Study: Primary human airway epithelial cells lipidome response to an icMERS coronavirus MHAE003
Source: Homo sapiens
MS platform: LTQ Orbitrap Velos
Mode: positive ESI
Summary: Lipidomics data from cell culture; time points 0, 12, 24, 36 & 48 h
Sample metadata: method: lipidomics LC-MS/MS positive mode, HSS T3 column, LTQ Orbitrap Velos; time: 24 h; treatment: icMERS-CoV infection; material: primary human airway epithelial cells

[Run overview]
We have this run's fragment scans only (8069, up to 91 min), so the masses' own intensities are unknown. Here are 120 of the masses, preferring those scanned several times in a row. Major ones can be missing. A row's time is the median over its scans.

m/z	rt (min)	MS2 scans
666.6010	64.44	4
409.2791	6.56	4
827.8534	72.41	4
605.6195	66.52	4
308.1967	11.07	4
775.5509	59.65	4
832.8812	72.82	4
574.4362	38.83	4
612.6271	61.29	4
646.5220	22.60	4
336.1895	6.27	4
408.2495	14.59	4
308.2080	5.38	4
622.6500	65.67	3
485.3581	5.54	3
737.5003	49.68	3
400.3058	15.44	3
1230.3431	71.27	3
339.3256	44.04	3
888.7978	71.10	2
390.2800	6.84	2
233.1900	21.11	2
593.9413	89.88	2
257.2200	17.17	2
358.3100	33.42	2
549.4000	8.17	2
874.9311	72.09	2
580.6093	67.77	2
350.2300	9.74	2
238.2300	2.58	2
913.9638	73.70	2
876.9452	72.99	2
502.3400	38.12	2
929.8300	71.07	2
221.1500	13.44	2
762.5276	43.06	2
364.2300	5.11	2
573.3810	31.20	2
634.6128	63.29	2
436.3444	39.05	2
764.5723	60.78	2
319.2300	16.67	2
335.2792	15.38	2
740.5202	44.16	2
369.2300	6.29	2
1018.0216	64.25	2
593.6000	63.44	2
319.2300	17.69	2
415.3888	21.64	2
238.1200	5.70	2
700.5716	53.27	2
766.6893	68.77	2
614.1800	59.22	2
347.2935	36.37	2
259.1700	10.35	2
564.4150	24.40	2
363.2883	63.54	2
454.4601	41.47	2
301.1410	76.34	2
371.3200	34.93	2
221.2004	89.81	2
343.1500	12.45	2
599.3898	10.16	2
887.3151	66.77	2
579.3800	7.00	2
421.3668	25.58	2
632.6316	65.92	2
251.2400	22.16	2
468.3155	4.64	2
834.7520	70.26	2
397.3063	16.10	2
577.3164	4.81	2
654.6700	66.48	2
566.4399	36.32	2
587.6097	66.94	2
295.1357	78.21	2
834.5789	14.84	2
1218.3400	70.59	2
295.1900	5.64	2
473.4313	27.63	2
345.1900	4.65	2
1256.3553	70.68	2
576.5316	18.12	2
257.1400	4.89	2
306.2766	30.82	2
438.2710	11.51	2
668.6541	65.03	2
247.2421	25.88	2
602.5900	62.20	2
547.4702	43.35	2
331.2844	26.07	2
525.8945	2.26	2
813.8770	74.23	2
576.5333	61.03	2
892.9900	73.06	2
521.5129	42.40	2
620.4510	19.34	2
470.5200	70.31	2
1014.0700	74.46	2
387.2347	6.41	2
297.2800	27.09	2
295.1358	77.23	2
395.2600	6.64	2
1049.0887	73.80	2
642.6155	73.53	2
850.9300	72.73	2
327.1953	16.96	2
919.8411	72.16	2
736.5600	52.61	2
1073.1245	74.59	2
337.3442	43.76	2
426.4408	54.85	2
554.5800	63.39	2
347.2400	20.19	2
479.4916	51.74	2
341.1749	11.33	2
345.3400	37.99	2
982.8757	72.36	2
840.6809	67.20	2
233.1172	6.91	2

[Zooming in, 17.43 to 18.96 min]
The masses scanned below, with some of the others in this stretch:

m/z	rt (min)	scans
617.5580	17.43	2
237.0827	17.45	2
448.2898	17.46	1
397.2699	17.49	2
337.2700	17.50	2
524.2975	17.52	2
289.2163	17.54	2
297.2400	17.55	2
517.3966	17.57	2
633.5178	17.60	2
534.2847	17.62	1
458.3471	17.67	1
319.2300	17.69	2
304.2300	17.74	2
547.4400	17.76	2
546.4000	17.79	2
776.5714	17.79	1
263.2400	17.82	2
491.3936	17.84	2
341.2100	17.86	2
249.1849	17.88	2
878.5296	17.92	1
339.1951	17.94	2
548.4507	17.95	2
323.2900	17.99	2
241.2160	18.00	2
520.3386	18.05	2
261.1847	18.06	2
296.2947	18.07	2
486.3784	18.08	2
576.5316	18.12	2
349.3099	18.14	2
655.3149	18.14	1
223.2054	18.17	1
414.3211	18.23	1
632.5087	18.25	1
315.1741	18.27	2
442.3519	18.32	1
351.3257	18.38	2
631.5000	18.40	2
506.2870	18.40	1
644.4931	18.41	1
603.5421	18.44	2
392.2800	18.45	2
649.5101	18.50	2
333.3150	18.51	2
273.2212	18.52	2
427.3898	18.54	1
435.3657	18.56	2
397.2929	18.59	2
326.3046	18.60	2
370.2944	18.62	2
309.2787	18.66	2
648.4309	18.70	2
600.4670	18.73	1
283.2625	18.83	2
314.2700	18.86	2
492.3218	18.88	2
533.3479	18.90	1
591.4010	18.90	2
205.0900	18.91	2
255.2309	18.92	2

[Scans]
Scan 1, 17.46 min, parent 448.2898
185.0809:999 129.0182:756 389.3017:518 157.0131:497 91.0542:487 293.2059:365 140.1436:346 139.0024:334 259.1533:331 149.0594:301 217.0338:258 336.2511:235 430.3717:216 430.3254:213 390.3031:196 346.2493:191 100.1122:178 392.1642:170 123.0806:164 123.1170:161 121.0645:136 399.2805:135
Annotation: Best ion formula, uncertain: C22H42NO8+. Estimated probability 0.57.
Annotated peaks:
  m/z 259.1533 C13H23O5+ (loss of C9H19NO3)
  m/z 217.0338 C8H9O7+
  m/z 185.0809 C9H13O4+
  m/z 157.0131 C6H5O5+
  m/z 149.0594 C9H9O2+
  m/z 140.1436 C9H18N+
  m/z 129.0182 C5H5O4+
  m/z 123.1170 C9H15+
  m/z 123.0806 C8H11O+
  m/z 121.0645 C8H9O+
  m/z 100.1122 C6H14N+
  m/z 91.0542 C7H7+

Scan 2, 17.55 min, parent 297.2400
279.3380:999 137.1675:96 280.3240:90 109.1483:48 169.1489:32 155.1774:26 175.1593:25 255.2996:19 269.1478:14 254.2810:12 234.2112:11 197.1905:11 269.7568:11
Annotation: Best ion formula, uncertain: C18H33O3+. A better scan would help confirm this. Some main peaks are unassigned, so the spectrum may be mixed.

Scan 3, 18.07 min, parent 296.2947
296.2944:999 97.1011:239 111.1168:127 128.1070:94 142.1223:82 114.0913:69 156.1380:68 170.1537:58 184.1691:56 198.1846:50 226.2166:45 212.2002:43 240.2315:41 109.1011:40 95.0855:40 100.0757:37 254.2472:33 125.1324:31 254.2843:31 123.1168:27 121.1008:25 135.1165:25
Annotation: C19H37NO, [M+H]+: *NCCCCC with * = one 14:1 acyl chain or an isomer (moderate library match). The chain is known only by its carbons and double bonds.
Annotated peaks:
  m/z 296.2944 C19H38NO+ (precursor)
  m/z 254.2843 C17H36N+ (loss of C2H2O)
  m/z 254.2472 C16H32NO+ (loss of C3H6)
  m/z 240.2315 C15H30NO+ (loss of C4H8)
  m/z 226.2166 C14H28NO+ (loss of C5H10)
  m/z 212.2002 C13H26NO+ (loss of C6H12)
  m/z 198.1846 C12H24NO+ (loss of C7H14)
  m/z 184.1691 C11H22NO+ (loss of C8H16)
  m/z 170.1537 C10H20NO+ (loss of C9H18)
  m/z 156.1380 C9H18NO+ (loss of C10H20)
  m/z 142.1223 C8H16NO+ (loss of C11H22)
  m/z 135.1165 C10H15+
  m/z 128.1070 C7H14NO+ (loss of C12H24)
  m/z 123.1168 C9H15+ (loss of C10H23NO)
  m/z 121.1008 C9H13+
  m/z 114.0913 C6H12NO+ (loss of C13H26)
  m/z 111.1168 C8H15+ (loss of C11H23NO)
  m/z 109.1011 C8H13+ (loss of C11H25NO)
  m/z 100.0757 C5H10NO+ (loss of C14H28)
  m/z 97.1011 C7H13+ (loss of C12H25NO)
  m/z 95.0855 C7H11+

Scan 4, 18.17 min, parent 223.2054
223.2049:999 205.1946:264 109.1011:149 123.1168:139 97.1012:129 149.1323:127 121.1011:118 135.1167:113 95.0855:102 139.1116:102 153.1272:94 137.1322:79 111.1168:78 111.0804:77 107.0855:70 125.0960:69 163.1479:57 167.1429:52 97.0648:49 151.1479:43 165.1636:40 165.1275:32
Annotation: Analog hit: Lactobacillic acid | CCCCCCC1CC1CCCCCCCCCC(=O)O | [M+H-H2O]+ | delta -56.0626 | -C4H8. Ion formula C15H27O+. Treat the relationship as a lead only.
Annotated peaks:
  m/z 223.2049 C15H27O+ (precursor)
  m/z 205.1946 C15H25+ (loss of H2O)
  m/z 167.1429 C11H19O+ (loss of C4H8)
  m/z 165.1636 C12H21+ (loss of C3H6O)
  m/z 163.1479 C12H19+ (loss of C3H8O)
  m/z 153.1272 C10H17O+ (loss of C5H10)
  m/z 151.1479 C11H19+ (loss of C4H8O)
  m/z 149.1323 C11H17+ (loss of C4H10O)
  m/z 139.1116 C9H15O+ (loss of C6H12)
  m/z 137.1322 C10H17+ (loss of C5H10O)
  m/z 135.1167 C10H15+ (loss of C5H12O)
  m/z 125.0960 C8H13O+ (loss of C7H14)
  m/z 123.1168 C9H15+ (loss of C6H12O)
  m/z 121.1011 C9H13+ (loss of C6H14O)
  m/z 111.1168 C8H15+ (loss of C7H12O)
  m/z 111.0804 C7H11O+ (loss of C8H16)
  m/z 109.1011 C8H13+ (loss of C7H14O)
  m/z 107.0855 C8H11+ (loss of C7H16O)
  m/z 97.1012 C7H13+ (loss of C8H14O)
  m/z 97.0648 C6H9O+ (loss of C9H18)
  m/z 95.0855 C7H11+ (loss of C8H16O)

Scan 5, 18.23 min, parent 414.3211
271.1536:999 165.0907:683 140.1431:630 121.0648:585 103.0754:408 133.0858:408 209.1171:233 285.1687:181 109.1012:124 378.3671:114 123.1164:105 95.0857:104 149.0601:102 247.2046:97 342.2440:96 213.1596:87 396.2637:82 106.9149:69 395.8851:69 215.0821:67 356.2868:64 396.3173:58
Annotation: Ion formula C23H44NO5+; adduct and structure open. Estimated probability 1.00.
Annotated peaks:
  m/z 285.1687 C15H25O5+ (loss of C8H19N)
  m/z 271.1536 C14H23O5+ (loss of C9H21N)
  m/z 209.1171 C12H17O3+
  m/z 165.0907 C10H13O2+
  m/z 149.0601 C9H9O2+
  m/z 123.1164 C9H15+
  m/z 121.0648 C8H9O+
  m/z 109.1012 C8H13+
  m/z 103.0754 C5H11O2+
  m/z 95.0857 C7H11+

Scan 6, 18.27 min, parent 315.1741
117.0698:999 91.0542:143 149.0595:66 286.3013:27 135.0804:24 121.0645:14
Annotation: Best ion formula, uncertain: C23H23O+. A better scan would help confirm this. Estimated probability 0.69.
Annotated peaks:
  m/z 117.0698 C9H9+ (loss of C14H14O)
  m/z 91.0542 C7H7+

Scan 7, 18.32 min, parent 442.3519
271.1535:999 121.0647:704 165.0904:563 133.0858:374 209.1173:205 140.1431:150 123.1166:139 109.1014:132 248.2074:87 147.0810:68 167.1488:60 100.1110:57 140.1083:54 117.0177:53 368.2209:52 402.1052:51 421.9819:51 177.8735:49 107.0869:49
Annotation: C25H48NO5+; most likely C25H44O5 as [M+NH4]+. No structure assigned. Estimated probability 0.90.
Annotated peaks:
  m/z 271.1535 C14H23O5+ (loss of C11H25N)
  m/z 209.1173 C12H17O3+
  m/z 165.0904 C10H13O2+
  m/z 147.0810 C10H11O+
  m/z 123.1166 C9H15+
  m/z 121.0647 C8H9O+
  m/z 117.0177 C4H5O4+
  m/z 109.1014 C8H13+

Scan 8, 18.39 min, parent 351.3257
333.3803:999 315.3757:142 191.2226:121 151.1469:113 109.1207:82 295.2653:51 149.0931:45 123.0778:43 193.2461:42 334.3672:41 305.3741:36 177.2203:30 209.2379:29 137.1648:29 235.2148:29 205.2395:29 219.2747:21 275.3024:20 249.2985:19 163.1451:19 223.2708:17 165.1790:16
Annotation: Best ion formula, uncertain: C23H43O2+. A better scan would help confirm this. Some main peaks are unassigned, so the spectrum may be mixed.

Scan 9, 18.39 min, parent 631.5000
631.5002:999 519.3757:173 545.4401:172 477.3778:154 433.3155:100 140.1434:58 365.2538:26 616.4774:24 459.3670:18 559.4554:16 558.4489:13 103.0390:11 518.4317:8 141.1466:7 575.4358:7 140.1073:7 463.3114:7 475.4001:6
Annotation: By mass alone: 140.1434 C9H18N+, 103.0390 C4H7O3+.

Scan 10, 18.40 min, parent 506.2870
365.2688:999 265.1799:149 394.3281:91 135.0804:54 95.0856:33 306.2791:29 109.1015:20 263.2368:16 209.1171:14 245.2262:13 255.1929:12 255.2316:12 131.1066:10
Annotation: Ion formula C24H45NO8P+; adduct and structure open. Estimated probability 0.98. Class: Glycerophospholipids.
Annotated peaks:
  m/z 365.2688 C22H37O4+ (loss of C2H8NO4P)
  m/z 265.1799 C16H25O3+
  m/z 135.0804 C9H11O+

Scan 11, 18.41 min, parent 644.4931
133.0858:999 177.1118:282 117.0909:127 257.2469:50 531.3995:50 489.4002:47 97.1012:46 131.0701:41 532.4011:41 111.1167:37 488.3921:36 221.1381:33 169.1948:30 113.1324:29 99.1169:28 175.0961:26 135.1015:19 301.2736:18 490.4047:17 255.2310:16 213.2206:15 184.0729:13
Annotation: Tentatively CCCCCCCCCCCCOCCOCCOCCOCCOCCOCCOCCOCCOCCOCCO or a related isomer (C32H66O11, [M+NH4]+). Estimated probability 0.70.
Annotated peaks:
  m/z 257.2469 C16H33O2+
  m/z 177.1118 C8H17O4+
  m/z 133.0858 C6H13O3+
  m/z 131.0701 C6H11O3+
  m/z 117.0909 C6H13O2+
  m/z 97.1012 C7H13+

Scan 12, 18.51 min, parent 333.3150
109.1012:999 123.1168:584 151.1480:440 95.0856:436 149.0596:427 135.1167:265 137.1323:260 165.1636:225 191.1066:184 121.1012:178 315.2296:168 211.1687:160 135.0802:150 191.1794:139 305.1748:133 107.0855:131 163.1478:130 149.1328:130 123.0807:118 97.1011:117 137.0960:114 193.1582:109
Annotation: By mass alone: 165.1636 C12H21+, 163.1478 C12H19+, 151.1480 C11H19+, 149.1328 C11H17+, 137.1323 C10H17+, 135.1167 C10H15+, 123.1168 C9H15+, 121.1012 C9H13+, 109.1012 C8H13+, 107.0855 C8H11+, 97.1011 C7H13+, 95.0856 C7H11+. Ranked ion formulas (unconfirmed): C23H41O+ 0.33.

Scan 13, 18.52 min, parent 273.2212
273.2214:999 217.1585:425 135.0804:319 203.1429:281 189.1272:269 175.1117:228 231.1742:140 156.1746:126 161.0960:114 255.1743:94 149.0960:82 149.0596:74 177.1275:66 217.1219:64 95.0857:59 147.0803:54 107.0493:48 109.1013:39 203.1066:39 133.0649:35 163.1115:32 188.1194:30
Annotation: C19H29O+; most likely C19H28O as [M+H]+. No structure assigned. Estimated probability 0.82. Class: Prenol lipids.
Annotated peaks:
  m/z 273.2214 C19H29O+ (precursor)
  m/z 231.1742 C16H23O+ (loss of C3H6)
  m/z 217.1585 C15H21O+ (loss of C4H8)
  m/z 203.1429 C14H19O+ (loss of C5H10)
  m/z 189.1272 C13H17O+ (loss of C6H12)
  m/z 177.1275 C12H17O+ (loss of C7H12)
  m/z 175.1117 C12H15O+ (loss of C7H14)
  m/z 163.1115 C11H15O+ (loss of C8H14)
  m/z 161.0960 C11H13O+ (loss of C8H16)
  m/z 149.0960 C10H13O+ (loss of C9H16)
  m/z 147.0803 C10H11O+ (loss of C9H18)
  m/z 135.0804 C9H11O+ (loss of C10H18)
  m/z 133.0649 C9H9O+ (loss of C10H20)
  m/z 109.1013 C8H13+ (loss of C11H16O)
  m/z 107.0493 C7H7O+ (loss of C12H22)
  m/z 95.0857 C7H11+ (loss of C12H18O)

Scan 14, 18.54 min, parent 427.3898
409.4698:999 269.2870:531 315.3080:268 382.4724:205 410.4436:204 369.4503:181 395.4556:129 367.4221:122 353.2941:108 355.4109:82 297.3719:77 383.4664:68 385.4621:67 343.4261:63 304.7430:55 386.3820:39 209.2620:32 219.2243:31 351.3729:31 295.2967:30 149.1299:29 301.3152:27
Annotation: Best ion formula, uncertain: C25H51N2O3+. A better scan would help confirm this. Some main peaks are unassigned, so the spectrum may be mixed.

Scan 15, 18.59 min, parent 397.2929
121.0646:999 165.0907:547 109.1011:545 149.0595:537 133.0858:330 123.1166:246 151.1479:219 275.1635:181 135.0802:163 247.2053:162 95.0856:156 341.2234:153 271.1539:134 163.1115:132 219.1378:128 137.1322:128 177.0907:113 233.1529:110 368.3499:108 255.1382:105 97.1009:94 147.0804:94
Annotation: Tentatively nonoxynol 4, CCCCCCCCCc1ccc(OCCOCCOCCOCCO)cc1 or a related isomer (C23H40O5, [M+H]+). Estimated probability 0.50.
Annotated peaks:
  m/z 271.1539 C14H23O5+ (loss of C9H18)
  m/z 247.2053 C17H27O+ (loss of C6H14O4)
  m/z 177.0907 C11H13O2+
  m/z 165.0907 C10H13O2+
  m/z 163.1115 C11H15O+
  m/z 151.1479 C11H19+
  m/z 149.0595 C9H9O2+
  m/z 147.0804 C10H11O+
  m/z 137.1322 C10H17+
  m/z 135.0802 C9H11O+
  m/z 123.1166 C9H15+
  m/z 121.0646 C8H9O+
  m/z 109.1011 C8H13+
  m/z 97.1009 C7H13+
  m/z 95.0856 C7H11+
Structure candidates for C23H40O5 [M+H]+, most likely first:
  nonoxynol 4, CCCCCCCCCc1ccc(OCCOCCOCCOCCO)cc1: 0.08
  CCCCCCC(C)(C)c1ccc(OCCOCCOCCOCCO)cc1: 0.06
  not listed: 0.86

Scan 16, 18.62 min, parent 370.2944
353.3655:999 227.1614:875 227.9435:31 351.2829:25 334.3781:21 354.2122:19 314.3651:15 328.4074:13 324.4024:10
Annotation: Best ion formula, uncertain: C21H40NO4+. Some main peaks are unassigned, so the spectrum may be mixed.

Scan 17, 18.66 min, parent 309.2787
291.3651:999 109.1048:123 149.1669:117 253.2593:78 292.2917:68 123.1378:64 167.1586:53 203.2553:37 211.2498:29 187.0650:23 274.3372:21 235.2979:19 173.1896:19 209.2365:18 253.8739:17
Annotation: Ion formula C20H37O2+; adduct and structure open. A better scan would help confirm this. Some main peaks are unassigned, so the spectrum may be mixed.

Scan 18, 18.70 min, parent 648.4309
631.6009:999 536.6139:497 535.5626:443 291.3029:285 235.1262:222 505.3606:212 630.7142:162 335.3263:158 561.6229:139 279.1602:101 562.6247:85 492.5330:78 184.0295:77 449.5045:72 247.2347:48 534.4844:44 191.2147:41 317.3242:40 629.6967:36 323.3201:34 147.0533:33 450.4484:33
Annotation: Ion formula C33H62NO11+; adduct and structure open. A better scan would help confirm this. Some main peaks are unassigned, so the spectrum may be mixed.

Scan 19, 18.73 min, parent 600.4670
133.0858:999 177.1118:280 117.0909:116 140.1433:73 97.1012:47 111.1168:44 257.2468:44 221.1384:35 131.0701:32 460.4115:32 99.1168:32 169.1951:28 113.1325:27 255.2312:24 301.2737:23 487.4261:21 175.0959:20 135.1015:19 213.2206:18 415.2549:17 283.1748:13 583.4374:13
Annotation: [M+NH4]+ of C30H62O10; probably Polidocanol, CCCCCCCCCCCCOCCOCCOCCOCCOCCOCCOCCOCCOCCO or a near isomer. Estimated probability 0.90.
Annotated peaks:
  m/z 257.2468 C16H33O2+
  m/z 177.1118 C8H17O4+
  m/z 133.0858 C6H13O3+
  m/z 117.0909 C6H13O2+
  m/z 111.1168 C8H15+
  m/z 97.1012 C7H13+

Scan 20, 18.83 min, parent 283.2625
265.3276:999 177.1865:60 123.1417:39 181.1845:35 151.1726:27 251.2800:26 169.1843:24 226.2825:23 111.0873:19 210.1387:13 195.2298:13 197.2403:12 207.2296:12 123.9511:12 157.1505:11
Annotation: Ion formula C18H35O2+; adduct and structure open. A better scan would help confirm this. Some main peaks are unassigned, so the spectrum may be mixed.

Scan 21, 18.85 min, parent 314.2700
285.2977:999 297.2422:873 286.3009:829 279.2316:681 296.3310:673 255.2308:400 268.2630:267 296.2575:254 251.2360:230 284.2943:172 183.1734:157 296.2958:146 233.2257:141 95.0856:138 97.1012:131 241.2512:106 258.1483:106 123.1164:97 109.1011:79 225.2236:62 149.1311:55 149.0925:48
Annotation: Best ion formula, uncertain: C18H36NO3+. Estimated probability 0.61.
Annotated peaks:
  m/z 297.2422 C18H33O3+ (loss of NH3)
  m/z 296.2575 C18H34NO2+ (loss of H2O)
  m/z 279.2316 C18H31O2+ (loss of H2O + NH3)
  m/z 268.2630 C17H34NO+ (loss of CH2O2)
  m/z 255.2308 C16H31O2+ (loss of C2H5NO)
  m/z 251.2360 C17H31O+ (loss of CH5NO2)
  m/z 241.2512 C16H33O+ (loss of C2H3NO2)
  m/z 233.2257 C17H29+
  m/z 183.1734 C12H23O+ (loss of C6H13NO2)
  m/z 123.1164 C9H15+ (loss of C9H21NO3)
  m/z 109.1011 C8H13+
  m/z 97.1012 C7H13+
  m/z 95.0856 C7H11+

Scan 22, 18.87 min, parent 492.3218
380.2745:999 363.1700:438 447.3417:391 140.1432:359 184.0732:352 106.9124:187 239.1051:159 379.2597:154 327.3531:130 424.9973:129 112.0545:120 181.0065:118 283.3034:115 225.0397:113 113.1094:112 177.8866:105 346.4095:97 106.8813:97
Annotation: Best ion formula, uncertain: C28H47NO4P+. A better scan would help confirm this.

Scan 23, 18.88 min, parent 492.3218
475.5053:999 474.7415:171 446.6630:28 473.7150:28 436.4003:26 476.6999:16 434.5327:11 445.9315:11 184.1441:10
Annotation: Best ion formula, uncertain: C28H47NO4P+. A better scan would help confirm this. Some main peaks are unassigned, so the spectrum may be mixed.

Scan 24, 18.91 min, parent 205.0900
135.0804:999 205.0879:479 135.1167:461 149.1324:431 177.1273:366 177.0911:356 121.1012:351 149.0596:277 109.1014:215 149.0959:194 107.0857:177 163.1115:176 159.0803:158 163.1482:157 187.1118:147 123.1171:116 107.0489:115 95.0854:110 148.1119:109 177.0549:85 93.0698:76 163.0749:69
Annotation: Best ion formula, uncertain: C9H17O3S+. The call may need more than this one scan.

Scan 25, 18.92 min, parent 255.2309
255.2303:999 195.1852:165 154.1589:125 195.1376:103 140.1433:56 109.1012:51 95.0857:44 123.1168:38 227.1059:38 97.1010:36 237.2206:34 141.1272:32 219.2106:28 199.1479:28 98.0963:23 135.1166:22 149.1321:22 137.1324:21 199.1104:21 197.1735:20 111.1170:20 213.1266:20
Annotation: C16H31O2+; most likely C16H30O2 as [M+H]+. No structure assigned.

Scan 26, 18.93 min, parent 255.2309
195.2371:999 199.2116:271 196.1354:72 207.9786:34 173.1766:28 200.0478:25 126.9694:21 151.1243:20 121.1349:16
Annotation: C16H31O2+; most likely C16H30O2 as [M+H]+. No structure assigned. Some main peaks are unassigned, so the spectrum may be mixed.

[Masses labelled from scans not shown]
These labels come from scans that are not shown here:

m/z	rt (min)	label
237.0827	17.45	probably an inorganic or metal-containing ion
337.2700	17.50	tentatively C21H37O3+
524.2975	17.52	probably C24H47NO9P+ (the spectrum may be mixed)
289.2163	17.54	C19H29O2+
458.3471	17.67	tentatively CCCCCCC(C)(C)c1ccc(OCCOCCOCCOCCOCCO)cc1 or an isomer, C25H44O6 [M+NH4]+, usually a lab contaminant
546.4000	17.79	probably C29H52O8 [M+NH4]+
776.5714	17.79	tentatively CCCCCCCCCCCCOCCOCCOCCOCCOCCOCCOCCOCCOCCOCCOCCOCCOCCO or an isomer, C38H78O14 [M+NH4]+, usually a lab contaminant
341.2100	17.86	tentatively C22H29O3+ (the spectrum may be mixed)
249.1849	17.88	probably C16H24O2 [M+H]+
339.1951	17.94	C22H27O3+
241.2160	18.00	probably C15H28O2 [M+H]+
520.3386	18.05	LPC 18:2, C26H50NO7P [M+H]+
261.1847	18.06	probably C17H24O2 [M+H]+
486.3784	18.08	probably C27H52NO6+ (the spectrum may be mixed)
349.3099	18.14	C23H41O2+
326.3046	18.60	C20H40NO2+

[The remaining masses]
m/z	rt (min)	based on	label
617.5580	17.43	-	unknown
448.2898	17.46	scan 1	tentatively C22H42NO8+
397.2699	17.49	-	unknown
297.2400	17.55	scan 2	tentatively C18H33O3+ (the spectrum may be mixed)
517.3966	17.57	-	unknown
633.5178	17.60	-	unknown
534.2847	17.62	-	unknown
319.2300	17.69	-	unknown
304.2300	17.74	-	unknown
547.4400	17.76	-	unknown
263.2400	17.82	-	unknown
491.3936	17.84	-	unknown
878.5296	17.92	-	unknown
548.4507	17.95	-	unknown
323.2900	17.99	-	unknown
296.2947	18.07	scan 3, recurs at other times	probably C19H37NO [M+H]+ (perhaps background, or a peak's tail)
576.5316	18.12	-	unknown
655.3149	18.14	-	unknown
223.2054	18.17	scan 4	C15H27O+
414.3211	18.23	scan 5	C23H44NO5+
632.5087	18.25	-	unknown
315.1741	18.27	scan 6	tentatively C23H23O+
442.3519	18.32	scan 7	probably C25H44O5 [M+NH4]+
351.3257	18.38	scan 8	tentatively C23H43O2+ (the spectrum may be mixed)
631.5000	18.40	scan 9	unknown
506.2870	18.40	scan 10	C24H45NO8P+
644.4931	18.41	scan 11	tentatively CCCCCCCCCCCCOCCOCCOCCOCCOCCOCCOCCOCCOCCOCCO or an isomer, C32H66O11 [M+NH4]+, usually a lab contaminant
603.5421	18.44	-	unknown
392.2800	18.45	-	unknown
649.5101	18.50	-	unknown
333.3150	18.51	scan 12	unknown
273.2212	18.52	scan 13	probably C19H28O [M+H]+
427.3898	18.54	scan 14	tentatively C25H51N2O3+ (the spectrum may be mixed)
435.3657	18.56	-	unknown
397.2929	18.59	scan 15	tentatively nonoxynol 4 or an isomer, C23H40O5 [M+H]+, usually a lab contaminant
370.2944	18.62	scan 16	tentatively C21H40NO4+ (the spectrum may be mixed)
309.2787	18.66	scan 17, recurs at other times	probably C20H37O2+ (the spectrum may be mixed) (perhaps background, or a peak's tail)
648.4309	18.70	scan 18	probably C33H62NO11+ (the spectrum may be mixed)
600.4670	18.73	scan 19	likely Polidocanol or an isomer, C30H62O10 [M+NH4]+, usually a lab contaminant
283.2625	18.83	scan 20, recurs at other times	probably C18H35O2+ (the spectrum may be mixed) (perhaps background, or a peak's tail)
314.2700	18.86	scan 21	tentatively C18H36NO3+
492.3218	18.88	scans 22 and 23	tentatively C28H47NO4P+
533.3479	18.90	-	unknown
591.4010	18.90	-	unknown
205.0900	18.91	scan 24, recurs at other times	tentatively C9H17O3S+ (perhaps background, or a peak's tail)
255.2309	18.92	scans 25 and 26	probably C16H30O2 [M+H]+